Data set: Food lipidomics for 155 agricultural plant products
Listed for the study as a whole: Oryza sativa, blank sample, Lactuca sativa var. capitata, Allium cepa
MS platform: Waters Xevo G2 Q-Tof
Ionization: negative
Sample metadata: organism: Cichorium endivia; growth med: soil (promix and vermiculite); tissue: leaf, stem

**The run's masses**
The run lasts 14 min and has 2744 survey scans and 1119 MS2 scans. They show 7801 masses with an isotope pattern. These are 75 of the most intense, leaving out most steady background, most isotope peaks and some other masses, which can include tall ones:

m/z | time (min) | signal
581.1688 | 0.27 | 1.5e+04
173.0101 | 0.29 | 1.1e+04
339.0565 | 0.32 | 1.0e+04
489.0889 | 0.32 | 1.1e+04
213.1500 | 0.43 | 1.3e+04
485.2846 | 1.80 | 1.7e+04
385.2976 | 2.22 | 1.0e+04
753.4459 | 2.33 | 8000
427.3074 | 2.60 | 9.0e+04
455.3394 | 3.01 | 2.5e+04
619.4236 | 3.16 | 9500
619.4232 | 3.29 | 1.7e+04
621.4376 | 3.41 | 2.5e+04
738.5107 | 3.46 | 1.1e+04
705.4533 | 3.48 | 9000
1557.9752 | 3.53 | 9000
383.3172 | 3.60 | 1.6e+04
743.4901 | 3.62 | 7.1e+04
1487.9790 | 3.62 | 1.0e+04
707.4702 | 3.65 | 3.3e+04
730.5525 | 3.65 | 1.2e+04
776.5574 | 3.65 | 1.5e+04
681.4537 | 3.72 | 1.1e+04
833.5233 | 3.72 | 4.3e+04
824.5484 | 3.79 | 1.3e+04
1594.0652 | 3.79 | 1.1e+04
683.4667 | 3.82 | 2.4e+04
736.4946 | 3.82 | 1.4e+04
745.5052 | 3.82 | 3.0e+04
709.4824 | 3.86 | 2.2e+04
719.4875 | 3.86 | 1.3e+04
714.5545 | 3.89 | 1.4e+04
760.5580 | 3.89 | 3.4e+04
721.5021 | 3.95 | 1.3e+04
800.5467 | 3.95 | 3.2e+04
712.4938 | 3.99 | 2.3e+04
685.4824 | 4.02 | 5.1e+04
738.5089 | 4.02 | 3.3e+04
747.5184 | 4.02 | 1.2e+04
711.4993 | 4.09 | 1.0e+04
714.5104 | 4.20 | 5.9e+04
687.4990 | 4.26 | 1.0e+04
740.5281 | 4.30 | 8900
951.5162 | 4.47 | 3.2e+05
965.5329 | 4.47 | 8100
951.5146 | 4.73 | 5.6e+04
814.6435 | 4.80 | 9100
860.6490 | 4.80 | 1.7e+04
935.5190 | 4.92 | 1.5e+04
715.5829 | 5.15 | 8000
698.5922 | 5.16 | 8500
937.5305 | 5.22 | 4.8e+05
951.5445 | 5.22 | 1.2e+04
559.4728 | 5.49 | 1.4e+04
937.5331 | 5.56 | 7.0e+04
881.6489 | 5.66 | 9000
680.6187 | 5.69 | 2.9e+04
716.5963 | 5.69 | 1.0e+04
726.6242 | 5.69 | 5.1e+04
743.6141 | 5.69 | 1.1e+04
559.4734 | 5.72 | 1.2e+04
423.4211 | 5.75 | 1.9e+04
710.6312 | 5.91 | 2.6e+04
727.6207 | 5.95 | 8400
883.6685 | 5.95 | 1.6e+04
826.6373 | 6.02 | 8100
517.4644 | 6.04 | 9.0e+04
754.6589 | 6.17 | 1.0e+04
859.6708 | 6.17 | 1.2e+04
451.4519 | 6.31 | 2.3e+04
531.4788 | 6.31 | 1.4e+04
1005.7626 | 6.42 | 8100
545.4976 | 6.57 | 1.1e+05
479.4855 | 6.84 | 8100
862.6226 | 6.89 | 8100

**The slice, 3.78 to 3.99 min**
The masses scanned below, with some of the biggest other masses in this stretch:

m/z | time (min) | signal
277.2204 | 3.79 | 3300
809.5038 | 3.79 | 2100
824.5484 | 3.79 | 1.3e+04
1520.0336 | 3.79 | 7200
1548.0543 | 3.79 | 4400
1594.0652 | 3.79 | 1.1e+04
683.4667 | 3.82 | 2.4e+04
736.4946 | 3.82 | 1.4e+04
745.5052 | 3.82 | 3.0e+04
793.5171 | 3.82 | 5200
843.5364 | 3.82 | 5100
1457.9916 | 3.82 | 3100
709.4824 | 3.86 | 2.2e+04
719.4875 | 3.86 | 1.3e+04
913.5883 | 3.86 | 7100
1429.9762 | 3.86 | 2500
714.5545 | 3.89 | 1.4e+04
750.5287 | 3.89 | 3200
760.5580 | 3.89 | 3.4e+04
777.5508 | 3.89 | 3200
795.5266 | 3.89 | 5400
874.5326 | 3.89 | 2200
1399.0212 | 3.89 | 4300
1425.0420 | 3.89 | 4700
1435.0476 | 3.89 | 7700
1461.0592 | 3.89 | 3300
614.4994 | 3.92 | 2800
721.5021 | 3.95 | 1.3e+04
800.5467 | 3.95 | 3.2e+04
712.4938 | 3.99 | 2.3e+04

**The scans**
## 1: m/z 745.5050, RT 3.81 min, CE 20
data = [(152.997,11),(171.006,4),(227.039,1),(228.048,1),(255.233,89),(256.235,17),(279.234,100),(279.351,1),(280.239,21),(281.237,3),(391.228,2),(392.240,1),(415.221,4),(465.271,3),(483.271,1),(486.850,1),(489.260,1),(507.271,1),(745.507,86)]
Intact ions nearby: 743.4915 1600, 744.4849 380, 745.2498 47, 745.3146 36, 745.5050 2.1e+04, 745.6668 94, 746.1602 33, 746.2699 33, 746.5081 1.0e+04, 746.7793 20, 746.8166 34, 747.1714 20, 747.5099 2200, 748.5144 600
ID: phosphatidylglycerol (or its isomer BMP); PG 16:0_18:2; C40H75O10P; [M-H]-.
Peaks:
- 152.997 C3H6O5P-
- 255.233 C16H31O2-
- 279.234 C18H31O2-
- 745.507 precursor

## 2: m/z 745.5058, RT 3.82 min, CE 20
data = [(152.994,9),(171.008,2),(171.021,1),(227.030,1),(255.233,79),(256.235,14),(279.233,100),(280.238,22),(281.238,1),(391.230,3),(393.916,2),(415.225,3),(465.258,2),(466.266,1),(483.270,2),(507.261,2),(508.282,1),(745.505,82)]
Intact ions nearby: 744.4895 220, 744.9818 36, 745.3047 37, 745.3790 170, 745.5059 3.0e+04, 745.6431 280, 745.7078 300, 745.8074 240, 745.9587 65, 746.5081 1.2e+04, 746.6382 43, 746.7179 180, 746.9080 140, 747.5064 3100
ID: [M-H]- of PG 16:0_18:2, C40H75O10P (rule-based lipid annotation).
Peaks:
- 255.233 C16H31O2-
- 279.233 C18H31O2-
- 745.505 precursor

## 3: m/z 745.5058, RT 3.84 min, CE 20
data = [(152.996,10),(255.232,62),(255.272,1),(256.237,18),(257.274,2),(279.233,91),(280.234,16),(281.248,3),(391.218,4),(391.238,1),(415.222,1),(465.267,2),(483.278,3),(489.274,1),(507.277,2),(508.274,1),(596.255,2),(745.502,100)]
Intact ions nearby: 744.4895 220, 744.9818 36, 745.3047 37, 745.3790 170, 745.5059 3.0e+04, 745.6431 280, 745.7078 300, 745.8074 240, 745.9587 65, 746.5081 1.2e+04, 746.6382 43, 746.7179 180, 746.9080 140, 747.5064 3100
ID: Level 3: PG 16:0_18:2 | C40H75O10P | [M-H]-. Chain lengths come from the fragments; sn-positions and double-bond positions are open.
Peaks:
- 152.996 C3H6O5P-
- 255.232 C16H31O2-
- 279.233 C18H31O2-
- 745.502 precursor

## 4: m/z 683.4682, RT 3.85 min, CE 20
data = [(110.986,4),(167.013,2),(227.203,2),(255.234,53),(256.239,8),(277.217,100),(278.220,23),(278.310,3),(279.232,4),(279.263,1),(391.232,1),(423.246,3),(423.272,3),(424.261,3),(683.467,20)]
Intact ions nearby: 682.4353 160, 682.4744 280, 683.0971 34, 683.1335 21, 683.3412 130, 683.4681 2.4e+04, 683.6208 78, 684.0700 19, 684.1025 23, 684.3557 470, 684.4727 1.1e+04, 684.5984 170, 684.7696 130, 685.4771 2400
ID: Lipid *OCC(COP(=O)(O)OC)O* with * = 2 chains, 34:3 in total (C38H69O8P, [M-H]-), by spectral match. Only the total of carbons and double bonds is known.
Peaks:
- 110.986 CH4O4P-
- 255.234 C16H31O2-
- 277.217 C18H29O2-
- 683.467 precursor

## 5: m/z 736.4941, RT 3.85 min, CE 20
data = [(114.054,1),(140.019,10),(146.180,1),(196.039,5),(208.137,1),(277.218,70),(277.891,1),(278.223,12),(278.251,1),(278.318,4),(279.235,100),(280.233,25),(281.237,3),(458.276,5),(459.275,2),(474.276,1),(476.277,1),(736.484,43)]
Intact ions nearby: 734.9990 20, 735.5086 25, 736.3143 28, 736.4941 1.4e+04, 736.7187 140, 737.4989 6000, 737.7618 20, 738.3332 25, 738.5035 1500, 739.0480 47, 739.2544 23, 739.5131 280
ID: Lipid: PE 18:2_18:3 (C41H72NO8P, [M-H]-). Double-bond positions are not determined.
Peaks:
- 277.218 C18H29O2-
- 279.235 C18H31O2-
- 736.484 precursor

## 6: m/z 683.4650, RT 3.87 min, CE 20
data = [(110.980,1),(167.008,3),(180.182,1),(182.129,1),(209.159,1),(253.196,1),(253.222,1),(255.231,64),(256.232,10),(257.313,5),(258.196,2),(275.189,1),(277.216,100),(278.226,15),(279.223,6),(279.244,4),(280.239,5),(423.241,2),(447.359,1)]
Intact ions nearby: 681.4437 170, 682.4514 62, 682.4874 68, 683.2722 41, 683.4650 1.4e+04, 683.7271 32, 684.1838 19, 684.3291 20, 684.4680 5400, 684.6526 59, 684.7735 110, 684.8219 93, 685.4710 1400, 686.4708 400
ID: [M-H]- of *OCC(COP(=O)(O)OC)O* with * = 2 chains, 34:3 in total, C38H69O8P; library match, given at the level the spectrum supports. Only the total of carbons and double bonds is known.
Peaks:
- 255.231 C16H31O2-
- 277.216 C18H29O2-

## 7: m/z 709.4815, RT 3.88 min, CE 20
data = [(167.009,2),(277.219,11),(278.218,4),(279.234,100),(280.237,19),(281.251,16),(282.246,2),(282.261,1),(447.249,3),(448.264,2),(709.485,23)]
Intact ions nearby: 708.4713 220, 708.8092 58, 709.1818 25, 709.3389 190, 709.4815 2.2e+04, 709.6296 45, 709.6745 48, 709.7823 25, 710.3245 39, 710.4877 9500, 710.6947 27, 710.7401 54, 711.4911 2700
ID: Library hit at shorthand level: *OCC(COP(=O)(O)OC)O* with * = 2 chains, 36:4 in total | C40H71O8P | [M-H]-. Sum composition; the individual chains are not resolved.
Peaks:
- 277.219 C18H29O2-
- 279.234 C18H31O2-
- 281.251 C18H33O2-
- 447.249 C22H40O7P-
- 709.485 precursor

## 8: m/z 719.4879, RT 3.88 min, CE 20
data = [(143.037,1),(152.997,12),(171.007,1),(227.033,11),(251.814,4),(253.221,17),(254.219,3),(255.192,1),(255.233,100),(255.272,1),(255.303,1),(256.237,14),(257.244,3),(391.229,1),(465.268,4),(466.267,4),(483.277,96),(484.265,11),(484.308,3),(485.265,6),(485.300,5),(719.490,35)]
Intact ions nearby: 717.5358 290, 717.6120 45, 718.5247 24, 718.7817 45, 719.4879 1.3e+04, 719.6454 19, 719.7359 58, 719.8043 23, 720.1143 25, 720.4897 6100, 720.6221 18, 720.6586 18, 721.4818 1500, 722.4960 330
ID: Ion C38H72O10P-, likely [M-H]- of C38H73O10P; structure open.
Peaks:
- 152.997 C3H6O5P-
- 227.033 C6H12O7P-
- 255.233 C16H31O2-
- 483.277 C22H44O9P-
- 485.300 C26H46O6P-
- 719.490 precursor

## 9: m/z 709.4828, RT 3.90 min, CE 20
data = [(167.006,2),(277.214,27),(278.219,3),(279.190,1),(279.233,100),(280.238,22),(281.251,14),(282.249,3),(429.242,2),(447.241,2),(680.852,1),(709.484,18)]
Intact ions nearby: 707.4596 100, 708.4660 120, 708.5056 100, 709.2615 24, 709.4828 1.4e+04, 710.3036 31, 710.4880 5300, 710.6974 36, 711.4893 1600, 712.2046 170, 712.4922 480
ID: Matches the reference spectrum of *OCC(COP(=O)(O)OC)O* with * = 2 chains, 36:4 in total: C40H71O8P, ion [M-H]-. Only the total of carbons and double bonds is known.
Peaks:
- 279.233 C18H31O2-
- 281.251 C18H33O2-
- 709.484 precursor

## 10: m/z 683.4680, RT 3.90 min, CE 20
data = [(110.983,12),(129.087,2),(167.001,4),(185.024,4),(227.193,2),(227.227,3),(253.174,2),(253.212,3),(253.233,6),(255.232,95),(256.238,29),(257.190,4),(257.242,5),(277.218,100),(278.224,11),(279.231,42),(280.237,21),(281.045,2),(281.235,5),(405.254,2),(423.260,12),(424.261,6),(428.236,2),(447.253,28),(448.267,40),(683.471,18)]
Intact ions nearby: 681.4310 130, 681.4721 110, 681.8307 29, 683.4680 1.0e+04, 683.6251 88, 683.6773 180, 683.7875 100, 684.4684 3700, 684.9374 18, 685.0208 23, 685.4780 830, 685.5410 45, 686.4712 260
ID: C38H69O8P, [M-H]-: *OCC(COP(=O)(O)OC)O* with * = 2 chains, 34:3 in total or an isomer (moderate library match). Sum composition; the individual chains are not resolved.
Peaks:
- 255.232 C16H31O2-
- 277.218 C18H29O2-
- 279.231 C18H31O2-
- 683.471 precursor

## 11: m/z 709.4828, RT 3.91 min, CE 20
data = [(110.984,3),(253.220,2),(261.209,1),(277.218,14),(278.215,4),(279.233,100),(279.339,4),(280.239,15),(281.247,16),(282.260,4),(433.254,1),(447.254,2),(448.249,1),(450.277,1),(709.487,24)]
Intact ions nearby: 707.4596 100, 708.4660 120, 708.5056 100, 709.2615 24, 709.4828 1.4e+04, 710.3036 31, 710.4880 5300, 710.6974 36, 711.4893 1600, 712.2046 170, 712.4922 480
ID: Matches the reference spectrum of *OCC(COP(=O)(O)OC)O* with * = 2 chains, 36:4 in total: C40H71O8P, ion [M-H]-.
Peaks:
- 110.984 CH4O4P-
- 277.218 C18H29O2-
- 279.233 C18H31O2-
- 281.247 C18H33O2-
- 447.254 C22H40O7P-
- 709.487 precursor

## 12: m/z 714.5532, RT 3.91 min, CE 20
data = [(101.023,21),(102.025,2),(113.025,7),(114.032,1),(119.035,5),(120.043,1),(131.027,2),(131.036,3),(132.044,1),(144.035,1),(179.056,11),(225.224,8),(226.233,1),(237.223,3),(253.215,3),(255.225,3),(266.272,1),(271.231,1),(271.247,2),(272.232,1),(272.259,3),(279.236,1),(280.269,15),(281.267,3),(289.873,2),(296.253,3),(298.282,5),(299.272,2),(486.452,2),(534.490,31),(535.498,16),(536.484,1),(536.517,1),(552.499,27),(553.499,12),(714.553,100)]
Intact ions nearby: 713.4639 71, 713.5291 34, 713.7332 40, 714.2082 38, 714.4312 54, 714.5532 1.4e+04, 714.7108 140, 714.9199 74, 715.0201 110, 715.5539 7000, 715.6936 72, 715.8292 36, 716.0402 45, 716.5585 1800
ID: Ion C40H76NO9-, likely [M-H]- of C40H77NO9; structure open. Class: Sphingolipids.
Peaks:
- 113.025 C5H5O3-
- 119.035 C4H7O4-
- 131.036 C5H7O4-
- 179.056 C6H11O6-
- 225.224 C15H29O-
- 237.223 C16H29O-
- 272.259 C16H34NO2-
- 486.452 C29H60NO4-
- 534.490 C34H64NO3- (loss of C6H12O6)
- 552.499 C34H66NO4- (loss of C6H10O5)
- 714.553 precursor

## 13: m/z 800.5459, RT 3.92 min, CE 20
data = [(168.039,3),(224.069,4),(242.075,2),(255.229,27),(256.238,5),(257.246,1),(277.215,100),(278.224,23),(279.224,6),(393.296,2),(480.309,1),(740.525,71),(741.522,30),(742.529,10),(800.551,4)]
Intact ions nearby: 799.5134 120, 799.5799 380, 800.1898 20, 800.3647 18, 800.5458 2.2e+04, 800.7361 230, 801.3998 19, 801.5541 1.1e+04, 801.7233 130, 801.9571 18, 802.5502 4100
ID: Ion C43H79NO10P-, likely [M+HCOO]- of C42H78NO8P; structure open. Class: Glycerophospholipids.
Peaks:
- 277.215 C18H29O2-
- 740.525 C41H75NO8P- (loss of C2H4O2)
- 800.551 precursor

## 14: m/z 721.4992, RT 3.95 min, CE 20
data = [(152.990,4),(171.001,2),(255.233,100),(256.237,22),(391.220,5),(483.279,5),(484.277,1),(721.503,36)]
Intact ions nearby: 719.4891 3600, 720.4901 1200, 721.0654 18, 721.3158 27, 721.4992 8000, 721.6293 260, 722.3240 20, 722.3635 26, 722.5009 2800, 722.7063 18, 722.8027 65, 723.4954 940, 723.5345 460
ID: PG 16:0_16:0, C38H75O10P, [M-H]- (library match). Branching and the place of the chain on the backbone are not determined. Compound class: phosphatidylglycerol (or its isomer BMP).
Peaks:
- 255.233 C16H31O2-
- 721.503 precursor

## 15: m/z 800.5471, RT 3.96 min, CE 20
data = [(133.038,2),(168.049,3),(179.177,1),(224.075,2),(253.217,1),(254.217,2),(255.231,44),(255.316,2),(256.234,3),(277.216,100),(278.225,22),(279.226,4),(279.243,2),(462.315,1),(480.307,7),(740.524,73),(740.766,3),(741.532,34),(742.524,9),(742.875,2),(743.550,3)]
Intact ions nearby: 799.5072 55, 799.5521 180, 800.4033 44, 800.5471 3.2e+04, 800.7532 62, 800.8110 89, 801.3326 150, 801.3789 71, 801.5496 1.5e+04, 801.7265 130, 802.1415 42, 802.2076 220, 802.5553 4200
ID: Lipid: PC 16:0_18:3 (C42H78NO8P, [M+HCOO]-). Double-bond positions are not determined.
Peaks:
- 255.231 C16H31O2-
- 277.216 C18H29O2-
- 480.307 C23H47NO7P-
- 740.524 C41H75NO8P- (loss of C2H4O2)

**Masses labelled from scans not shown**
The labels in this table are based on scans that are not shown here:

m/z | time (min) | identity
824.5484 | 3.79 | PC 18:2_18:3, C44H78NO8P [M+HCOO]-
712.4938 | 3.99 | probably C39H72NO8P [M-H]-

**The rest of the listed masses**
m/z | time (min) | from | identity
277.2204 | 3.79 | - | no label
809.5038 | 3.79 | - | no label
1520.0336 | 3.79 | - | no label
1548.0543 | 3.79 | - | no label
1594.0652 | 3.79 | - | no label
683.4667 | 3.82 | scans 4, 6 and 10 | probably C38H69O8P [M-H]-
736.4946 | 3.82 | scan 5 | PE 18:2_18:3, C41H72NO8P [M-H]-
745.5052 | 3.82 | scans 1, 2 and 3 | PG 16:0_18:2 or its isomer BMP, C40H75O10P [M-H]-
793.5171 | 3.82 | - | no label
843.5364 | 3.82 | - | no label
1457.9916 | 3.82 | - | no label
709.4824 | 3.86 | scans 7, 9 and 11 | probably C40H71O8P [M-H]-
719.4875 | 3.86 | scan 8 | probably C38H73O10P [M-H]-
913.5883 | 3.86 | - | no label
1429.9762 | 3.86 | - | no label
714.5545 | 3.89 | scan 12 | probably C40H77NO9 [M-H]-
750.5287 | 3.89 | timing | probably [M+Cl]- of the molecule that gives 714.5545 (C40H77NO9)
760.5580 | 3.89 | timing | probably [M+HCOO]- of the molecule that gives 714.5545 (C40H77NO9)
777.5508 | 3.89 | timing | probably [M+NO3]- of the molecule that gives 714.5545 (C40H77NO9)
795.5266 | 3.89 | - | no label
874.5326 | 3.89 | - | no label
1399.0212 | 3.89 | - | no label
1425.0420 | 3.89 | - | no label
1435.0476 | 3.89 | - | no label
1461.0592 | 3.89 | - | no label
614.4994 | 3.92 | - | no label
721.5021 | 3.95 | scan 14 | putatively PG 16:0_16:0 or its isomer BMP, C38H75O10P [M-H]-
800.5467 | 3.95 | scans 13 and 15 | PC 16:0_18:3, C42H78NO8P [M+HCOO]-

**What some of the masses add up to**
- At 3.89 min, 4 masses probably come from one molecule, C40H77NO9: 714.5545 [M-H]-, 760.5580 [M+HCOO]-, 750.5287 [M+Cl]- and 777.5508 [M+NO3]-.